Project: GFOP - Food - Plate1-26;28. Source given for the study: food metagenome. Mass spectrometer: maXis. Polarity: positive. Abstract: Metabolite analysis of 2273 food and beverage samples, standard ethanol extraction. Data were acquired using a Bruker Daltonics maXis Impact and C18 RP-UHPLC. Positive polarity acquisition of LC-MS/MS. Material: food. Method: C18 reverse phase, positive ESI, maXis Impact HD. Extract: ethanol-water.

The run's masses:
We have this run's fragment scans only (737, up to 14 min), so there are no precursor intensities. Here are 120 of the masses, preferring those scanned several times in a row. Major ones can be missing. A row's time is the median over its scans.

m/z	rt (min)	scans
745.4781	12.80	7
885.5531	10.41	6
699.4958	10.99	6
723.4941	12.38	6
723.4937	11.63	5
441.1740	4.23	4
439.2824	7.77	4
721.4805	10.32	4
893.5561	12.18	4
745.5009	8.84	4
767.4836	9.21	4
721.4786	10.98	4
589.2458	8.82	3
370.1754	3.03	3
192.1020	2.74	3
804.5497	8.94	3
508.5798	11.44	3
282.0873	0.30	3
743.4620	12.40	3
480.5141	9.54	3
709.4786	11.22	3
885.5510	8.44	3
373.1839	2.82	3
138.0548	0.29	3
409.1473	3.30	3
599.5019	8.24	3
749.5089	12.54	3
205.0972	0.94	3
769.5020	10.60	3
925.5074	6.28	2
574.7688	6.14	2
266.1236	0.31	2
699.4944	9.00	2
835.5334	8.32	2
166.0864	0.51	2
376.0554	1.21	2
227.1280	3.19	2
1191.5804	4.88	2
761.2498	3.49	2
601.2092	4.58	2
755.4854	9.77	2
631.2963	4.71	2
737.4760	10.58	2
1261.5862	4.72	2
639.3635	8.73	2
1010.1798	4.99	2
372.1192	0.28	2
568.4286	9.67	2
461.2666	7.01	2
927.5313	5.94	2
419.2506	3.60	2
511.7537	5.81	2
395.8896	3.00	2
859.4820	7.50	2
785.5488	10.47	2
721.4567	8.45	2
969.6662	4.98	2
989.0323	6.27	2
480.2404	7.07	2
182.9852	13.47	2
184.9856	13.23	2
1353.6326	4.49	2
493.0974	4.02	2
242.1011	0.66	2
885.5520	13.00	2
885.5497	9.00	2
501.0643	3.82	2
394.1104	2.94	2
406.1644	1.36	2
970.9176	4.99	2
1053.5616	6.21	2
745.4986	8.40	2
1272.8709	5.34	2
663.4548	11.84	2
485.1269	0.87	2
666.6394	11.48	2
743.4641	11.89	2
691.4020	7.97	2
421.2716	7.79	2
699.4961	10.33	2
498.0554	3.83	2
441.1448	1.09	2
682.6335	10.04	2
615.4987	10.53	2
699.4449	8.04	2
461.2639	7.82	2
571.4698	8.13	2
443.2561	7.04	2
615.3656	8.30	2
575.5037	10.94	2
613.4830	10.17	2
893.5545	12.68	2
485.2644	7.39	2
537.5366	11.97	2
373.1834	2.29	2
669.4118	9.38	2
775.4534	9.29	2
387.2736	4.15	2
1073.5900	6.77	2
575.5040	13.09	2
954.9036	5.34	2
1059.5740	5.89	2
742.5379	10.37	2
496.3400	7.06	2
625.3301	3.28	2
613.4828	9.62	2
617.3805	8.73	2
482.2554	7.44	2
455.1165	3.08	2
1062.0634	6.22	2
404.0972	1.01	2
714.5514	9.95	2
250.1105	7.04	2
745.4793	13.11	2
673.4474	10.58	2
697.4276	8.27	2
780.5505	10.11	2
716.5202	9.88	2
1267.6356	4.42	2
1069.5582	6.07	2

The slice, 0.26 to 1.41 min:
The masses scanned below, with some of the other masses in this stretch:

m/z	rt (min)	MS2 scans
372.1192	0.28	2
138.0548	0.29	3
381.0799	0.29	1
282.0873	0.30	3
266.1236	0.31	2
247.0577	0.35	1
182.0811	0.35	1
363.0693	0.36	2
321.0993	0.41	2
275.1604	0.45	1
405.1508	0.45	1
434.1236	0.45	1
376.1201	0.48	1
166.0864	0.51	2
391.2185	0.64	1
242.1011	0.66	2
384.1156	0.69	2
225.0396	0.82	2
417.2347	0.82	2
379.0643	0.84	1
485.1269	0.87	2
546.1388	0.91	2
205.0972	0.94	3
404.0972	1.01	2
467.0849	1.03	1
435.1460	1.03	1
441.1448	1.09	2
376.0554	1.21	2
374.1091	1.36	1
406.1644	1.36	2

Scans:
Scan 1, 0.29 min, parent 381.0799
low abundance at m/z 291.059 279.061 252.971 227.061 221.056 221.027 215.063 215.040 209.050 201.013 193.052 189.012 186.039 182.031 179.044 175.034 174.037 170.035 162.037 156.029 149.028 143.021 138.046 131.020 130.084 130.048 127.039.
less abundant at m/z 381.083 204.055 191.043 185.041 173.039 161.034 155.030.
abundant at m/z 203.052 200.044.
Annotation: Ion formula C15H18NaO10+; adduct and structure open. A better scan would help confirm this. Confidence 0.92.
Assigned peaks: 203.052 C6H12NaO6+ (C9H6O4 lost) | 200.044 C10H9NaO3+• | 185.041 C6H10NaO5+ (C9H8O5 lost) | 155.030 C5H8NaO4+

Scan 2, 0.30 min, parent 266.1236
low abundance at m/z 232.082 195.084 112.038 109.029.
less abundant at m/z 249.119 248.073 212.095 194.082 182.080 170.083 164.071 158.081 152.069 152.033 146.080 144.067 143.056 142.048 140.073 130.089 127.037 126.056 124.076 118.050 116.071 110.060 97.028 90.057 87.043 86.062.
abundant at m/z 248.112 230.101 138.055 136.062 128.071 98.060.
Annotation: C10H20NO7+; most likely C10H19NO7 as [M+H]+. No structure assigned. A better scan would help confirm this. Confidence 0.93.
Assigned peaks: 248.112 C10H18NO6+ (H2O lost) | 232.082 C9H14NO6+ | 194.082 C10H12NO3+ | 182.080 C9H12NO3+ | 164.071 C9H10NO2+ | 158.081 C7H12NO3+ (C3H8O4 lost) | 138.055 C7H8NO2+ | 128.071 C6H10NO2+ (C4H10O5 lost) | 126.056 C6H8NO2+ | 124.076 C7H10NO+ | 118.050 C4H8NO3+ (C6H12O4 lost) | 110.060 C6H8NO+ | 109.029 C6H5O2+ | 98.060 C5H8NO+ (C5H12O6 lost) | 97.028 C5H5O2+ | 87.043 C4H7O2+ (C6H13NO5 lost)
Candidates for C10H19NO7 [M+H]+, with the chance of each: 0.10 1-[(3-carboxypropyl)amino]-1-deoxy-fructofuranose, O=C(O)CCCNCC1(O)OC(CO)C(O)C1O | 0.90 not listed

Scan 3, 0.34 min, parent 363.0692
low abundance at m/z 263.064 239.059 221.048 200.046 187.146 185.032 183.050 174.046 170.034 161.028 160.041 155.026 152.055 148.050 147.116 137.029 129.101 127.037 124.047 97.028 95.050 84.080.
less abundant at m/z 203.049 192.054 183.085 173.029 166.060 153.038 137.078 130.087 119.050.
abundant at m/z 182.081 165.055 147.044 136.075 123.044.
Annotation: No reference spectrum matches. Formula: undetermined. By mass alone: 136.075 C8H10NO+, 123.044 C7H7O2+. Possible markers: 136.075 (tyrosine immonium).

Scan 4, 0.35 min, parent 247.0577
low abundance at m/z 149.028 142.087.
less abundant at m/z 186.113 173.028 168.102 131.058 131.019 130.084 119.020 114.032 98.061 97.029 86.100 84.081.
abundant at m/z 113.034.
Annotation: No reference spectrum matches. Formula: undetermined. By mass alone: 113.034 C4H5N2O2+, 84.081 C5H10N+.

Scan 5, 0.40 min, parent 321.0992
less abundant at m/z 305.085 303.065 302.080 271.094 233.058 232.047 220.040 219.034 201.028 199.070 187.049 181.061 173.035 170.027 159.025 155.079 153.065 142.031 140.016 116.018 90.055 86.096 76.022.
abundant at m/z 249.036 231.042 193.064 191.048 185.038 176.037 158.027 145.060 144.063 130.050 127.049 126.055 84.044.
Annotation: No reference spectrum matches. Formula: undetermined. By mass alone: 130.050 C5H8NO3+, 126.055 C6H8NO2+, 90.055 C3H8NO2+, 86.096 C5H12N+, 84.044 C4H6NO+. Possible markers: 84.044 (glutamate or glutamine fragment).

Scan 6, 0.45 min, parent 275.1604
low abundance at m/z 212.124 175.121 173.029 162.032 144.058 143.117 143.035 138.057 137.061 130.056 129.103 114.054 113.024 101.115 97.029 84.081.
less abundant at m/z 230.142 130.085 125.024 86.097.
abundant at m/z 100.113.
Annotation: C12H23N2O5+; most likely C12H22N2O5 as [M+H]+. No structure assigned. Confidence 0.75. Likely class: Carboxylic acids and derivatives.
Assigned peaks: 130.085 C6H12NO2+ (C6H11NO3 lost) | 125.024 C6H5O3+ | 100.113 C6H14N+ (C6H9NO5 lost) | 86.097 C5H12N+ (C7H11NO5 lost) | 84.081 C5H10N+ (C7H13NO5 lost)

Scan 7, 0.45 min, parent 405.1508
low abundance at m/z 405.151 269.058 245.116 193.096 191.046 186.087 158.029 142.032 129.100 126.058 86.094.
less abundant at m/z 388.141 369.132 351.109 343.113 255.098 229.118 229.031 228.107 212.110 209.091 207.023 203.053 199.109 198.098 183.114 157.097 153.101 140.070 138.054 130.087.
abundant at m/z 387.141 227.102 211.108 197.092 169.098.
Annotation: Tentative composition C16H25N2O10+. Confidence 0.79.
Assigned peaks: 405.151 precursor | 343.113 C14H19N2O8+ (C2H6O2 lost) | 255.098 C11H15N2O5+ (C5H10O5 lost) | 245.116 C15H17O3+ | 229.118 C10H17N2O4+ (C6H8O6 lost) | 227.102 C10H15N2O4+ (C6H10O6 lost) | 211.108 C10H15N2O3+ (C6H10O7 lost) | 209.091 C10H13N2O3+ (C6H12O7 lost) | 207.023 C5H7N2O7+ (C11H18O3 lost) | 197.092 C9H13N2O3+ | 191.046 C9H7N2O3+ | 169.098 C8H13N2O2+ | 158.029 C2H8NO7+ | 157.097 C7H13N2O2+ | 153.101 C8H13N2O+ | 140.070 C7H10NO2+ | 138.054 C7H8NO2+ | 130.087 C6H12NO2+

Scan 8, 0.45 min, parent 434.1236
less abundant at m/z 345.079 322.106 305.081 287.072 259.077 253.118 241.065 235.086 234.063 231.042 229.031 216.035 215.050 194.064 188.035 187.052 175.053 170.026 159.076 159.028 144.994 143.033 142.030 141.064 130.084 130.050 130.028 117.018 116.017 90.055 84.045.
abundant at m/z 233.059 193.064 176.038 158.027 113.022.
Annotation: C16H24N3O9S+; most likely C16H23N3O9S as [M+H]+. No structure assigned. Confidence 0.78. Likely class: Carboxylic acids and derivatives. A better scan would help confirm this.
Assigned peaks: 322.106 C11H20N3O6S+ (C5H4O3 lost) | 287.072 C14H13N3O2S+• | 259.077 C6H15N2O9+ (C10H9NS lost) | 253.118 C12H17N2O4+ (C4H7NO5S lost) | 235.086 C15H11N2O+ | 216.035 C4H10NO9+ | 215.050 C4H11N2O8+ | 176.038 C6H10NO3S+ | 170.026 C7H8NO2S+ | 159.076 C6H11N2O3+ | 158.027 C6H8NO2S+ | 143.033 C6H7O4+ | 130.050 C5H8NO3+ | 117.018 C4H5O4+ | 113.022 C5H5O3+ | 90.055 C3H8NO2+ | 84.045 C4H6NO+

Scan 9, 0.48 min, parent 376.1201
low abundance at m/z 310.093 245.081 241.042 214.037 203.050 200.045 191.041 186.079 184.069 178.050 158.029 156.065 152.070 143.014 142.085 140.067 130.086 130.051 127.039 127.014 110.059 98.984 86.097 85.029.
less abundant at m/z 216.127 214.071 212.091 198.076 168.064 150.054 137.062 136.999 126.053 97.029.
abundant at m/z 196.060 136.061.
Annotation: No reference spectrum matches. Formula: undetermined. By mass alone: 136.061 C5H6N5+, 97.029 C5H5O2+. Possible markers: 136.061 (protonated adenine).

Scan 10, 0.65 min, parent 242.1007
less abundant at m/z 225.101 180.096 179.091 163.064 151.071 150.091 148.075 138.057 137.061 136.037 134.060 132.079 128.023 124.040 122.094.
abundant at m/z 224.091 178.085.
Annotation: Tentative composition C9H17NNaO5+. Another ion of the same compound would help confirm this.

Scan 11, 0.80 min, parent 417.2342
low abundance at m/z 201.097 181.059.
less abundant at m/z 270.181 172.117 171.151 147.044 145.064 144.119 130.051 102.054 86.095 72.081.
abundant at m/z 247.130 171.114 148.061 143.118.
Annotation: C18H33N4O7+; most likely C18H32N4O7 as [M+H]+. No structure assigned. Confidence 0.98. Likely class: Polypeptides.
Assigned peaks: 270.181 C13H24N3O3+ (C5H9NO4 lost) | 201.097 C7H13N4O3+ | 148.061 C5H10NO4+ | 147.044 C9H7O2+ | 145.064 C10H9O+ | 143.118 C7H15N2O+ | 102.054 C4H8NO2+ | 72.081 C4H10N+

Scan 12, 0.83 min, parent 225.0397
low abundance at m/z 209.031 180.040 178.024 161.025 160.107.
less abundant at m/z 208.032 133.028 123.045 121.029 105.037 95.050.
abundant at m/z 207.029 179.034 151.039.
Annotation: C10H9O6+; most likely C10H8O6 as [M+H]+. No structure assigned. Confidence 0.98.
Assigned peaks: 207.029 C10H7O5+ (H2O lost) | 179.034 C9H7O4+ (CH2O2 lost) | 151.039 C8H7O3+ (C2H2O3 lost) | 133.028 C8H5O2+ (C2H4O4 lost) | 123.045 C7H7O2+ (C3H2O4 lost) | 121.029 C7H5O2+ (C3H4O4 lost)

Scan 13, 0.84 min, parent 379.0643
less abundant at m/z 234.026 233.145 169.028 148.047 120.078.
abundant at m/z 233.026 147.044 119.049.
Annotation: [M+Na]+ of C15H16O10: Coumaroyl + C6H9O8, O=C(C=Cc1ccc(O)cc1)OC(C(=O)O)C(O)C(O)C(O)C(=O)O, or an isomer much like it. Confidence 0.91.
Assigned peaks: 233.026 C6H10NaO8+ (C9H6O2 lost) | 147.044 C9H7O2+ | 119.049 C8H7O+
Candidates for C15H16O10 [M+Na]+, with the chance of each: 0.33 Coumaroyl + C6H9O8, O=C(C=Cc1ccc(O)cc1)OC(C(=O)O)C(O)C(O)C(O)C(=O)O | 0.67 not listed

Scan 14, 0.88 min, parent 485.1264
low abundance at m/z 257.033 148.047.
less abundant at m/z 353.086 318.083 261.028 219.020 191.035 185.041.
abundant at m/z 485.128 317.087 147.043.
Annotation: C19H26NaO13+; most likely C19H26O13 as [M+Na]+. No structure assigned. Confidence 0.94.
Assigned peaks: 485.128 precursor | 353.086 C16H17O9+ | 317.087 C13H17O9+ (C6H9NaO4 lost) | 185.041 C6H10NaO5+ | 147.043 C9H7O2+

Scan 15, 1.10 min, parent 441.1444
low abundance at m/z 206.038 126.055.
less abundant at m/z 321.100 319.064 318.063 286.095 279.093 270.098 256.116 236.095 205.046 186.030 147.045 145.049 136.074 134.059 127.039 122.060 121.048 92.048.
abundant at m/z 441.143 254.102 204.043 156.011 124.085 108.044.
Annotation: Likely Cc1cc(C)nc(NS(=O)(=O)c2ccc(NC3OC(CO)C(O)C(O)C3O)cc2)n1 (C18H24N4O7S, [M+H]+). Confidence 0.75. Likely class: Benzene and substituted derivatives.
Assigned peaks: 441.143 precursor | 318.063 C12H16NO7S+ from *S(=O)(=O)c1ccc(NC2OC(CO)C(O)C(O)C2O)cc1 | 286.095 C9H20NO7S+ (C9H5N3 lost) | 279.093 C8H15N4O7+ (C10H10S lost) | 256.116 C16H18NS+ (C2H7N3O7 lost) | 254.102 C12H16NO5+ from *c1ccc(NC2OC(CO)C(O)C(O)C2O)cc1 | 236.095 C9H18NO4S+ | 206.038 C9H8N3OS+ | 156.011 C6H6NO2S+ | 147.045 C9H7O2+ | 145.049 C6H9O4+ | 134.059 C8H8NO+ | 127.039 C6H7O3+ | 126.055 C6H8NO2+ | 122.060 C7H8NO+ | 108.044 C6H6NO+ | 92.048 C6H6N+
Candidates for C18H24N4O7S [M+H]+, with the chance of each: 0.75 Cc1cc(C)nc(NS(=O)(=O)c2ccc(NC3OC(CO)C(O)C(O)C3O)cc2)n1 | 0.25 not listed

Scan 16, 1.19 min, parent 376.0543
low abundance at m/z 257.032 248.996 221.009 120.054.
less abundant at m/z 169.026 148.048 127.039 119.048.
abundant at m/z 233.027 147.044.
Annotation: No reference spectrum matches. Tentative formulas, best first: C12H15N3O9P+ 0.50. The first would be C12H14N3O9P as [M+H]+. Assuming C12H15N3O9P+: assigned ions: 169.026 C4H10O5P+, 147.044 C9H7O2+, 127.039 C6H7O3+, 119.048 C8H7O+.

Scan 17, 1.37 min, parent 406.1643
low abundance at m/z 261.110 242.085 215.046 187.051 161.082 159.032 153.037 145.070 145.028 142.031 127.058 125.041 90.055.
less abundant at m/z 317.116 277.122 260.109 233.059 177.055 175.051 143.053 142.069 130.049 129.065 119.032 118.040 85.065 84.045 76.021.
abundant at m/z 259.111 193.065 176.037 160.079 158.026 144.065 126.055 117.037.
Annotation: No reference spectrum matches. Tentative formulas, best first: C16H28N3O7S+ 0.43. By mass alone: 144.065 C6H10NO3+, 130.049 C5H8NO3+, 126.055 C6H8NO2+, 85.065 C5H9O+.

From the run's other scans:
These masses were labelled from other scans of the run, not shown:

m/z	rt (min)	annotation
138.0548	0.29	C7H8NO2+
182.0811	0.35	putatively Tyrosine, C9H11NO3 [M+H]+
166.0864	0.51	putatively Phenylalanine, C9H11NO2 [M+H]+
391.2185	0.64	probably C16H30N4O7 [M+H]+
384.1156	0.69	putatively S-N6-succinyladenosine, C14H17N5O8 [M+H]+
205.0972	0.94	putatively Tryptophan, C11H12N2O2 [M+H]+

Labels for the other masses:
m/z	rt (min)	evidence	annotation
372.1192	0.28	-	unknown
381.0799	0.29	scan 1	probably C15H18NaO10+
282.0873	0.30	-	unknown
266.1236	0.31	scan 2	probably C10H19NO7 [M+H]+
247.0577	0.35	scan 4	unknown
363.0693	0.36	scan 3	unknown
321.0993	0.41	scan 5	unknown
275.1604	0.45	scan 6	probably C12H22N2O5 [M+H]+
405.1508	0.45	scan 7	tentatively C16H25N2O10+
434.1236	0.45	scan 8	probably C16H23N3O9S [M+H]+
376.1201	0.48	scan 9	unknown
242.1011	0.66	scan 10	tentatively C9H17NNaO5+
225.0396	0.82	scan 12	probably C10H8O6 [M+H]+
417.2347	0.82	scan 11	probably C18H32N4O7 [M+H]+
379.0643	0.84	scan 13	Coumaroyl + C6H9O8 or an isomer, C15H16O10 [M+Na]+
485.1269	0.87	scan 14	probably C19H26O13 [M+Na]+
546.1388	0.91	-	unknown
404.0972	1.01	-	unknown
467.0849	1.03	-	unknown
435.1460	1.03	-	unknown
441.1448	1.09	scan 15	likely Cc1cc(C)nc(NS(=O)(=O)c2ccc(NC3OC(CO)C(O)C(O)C3O)cc2)n1, C18H24N4O7S [M+H]+
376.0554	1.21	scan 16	unknown
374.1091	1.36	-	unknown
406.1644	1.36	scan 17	unknown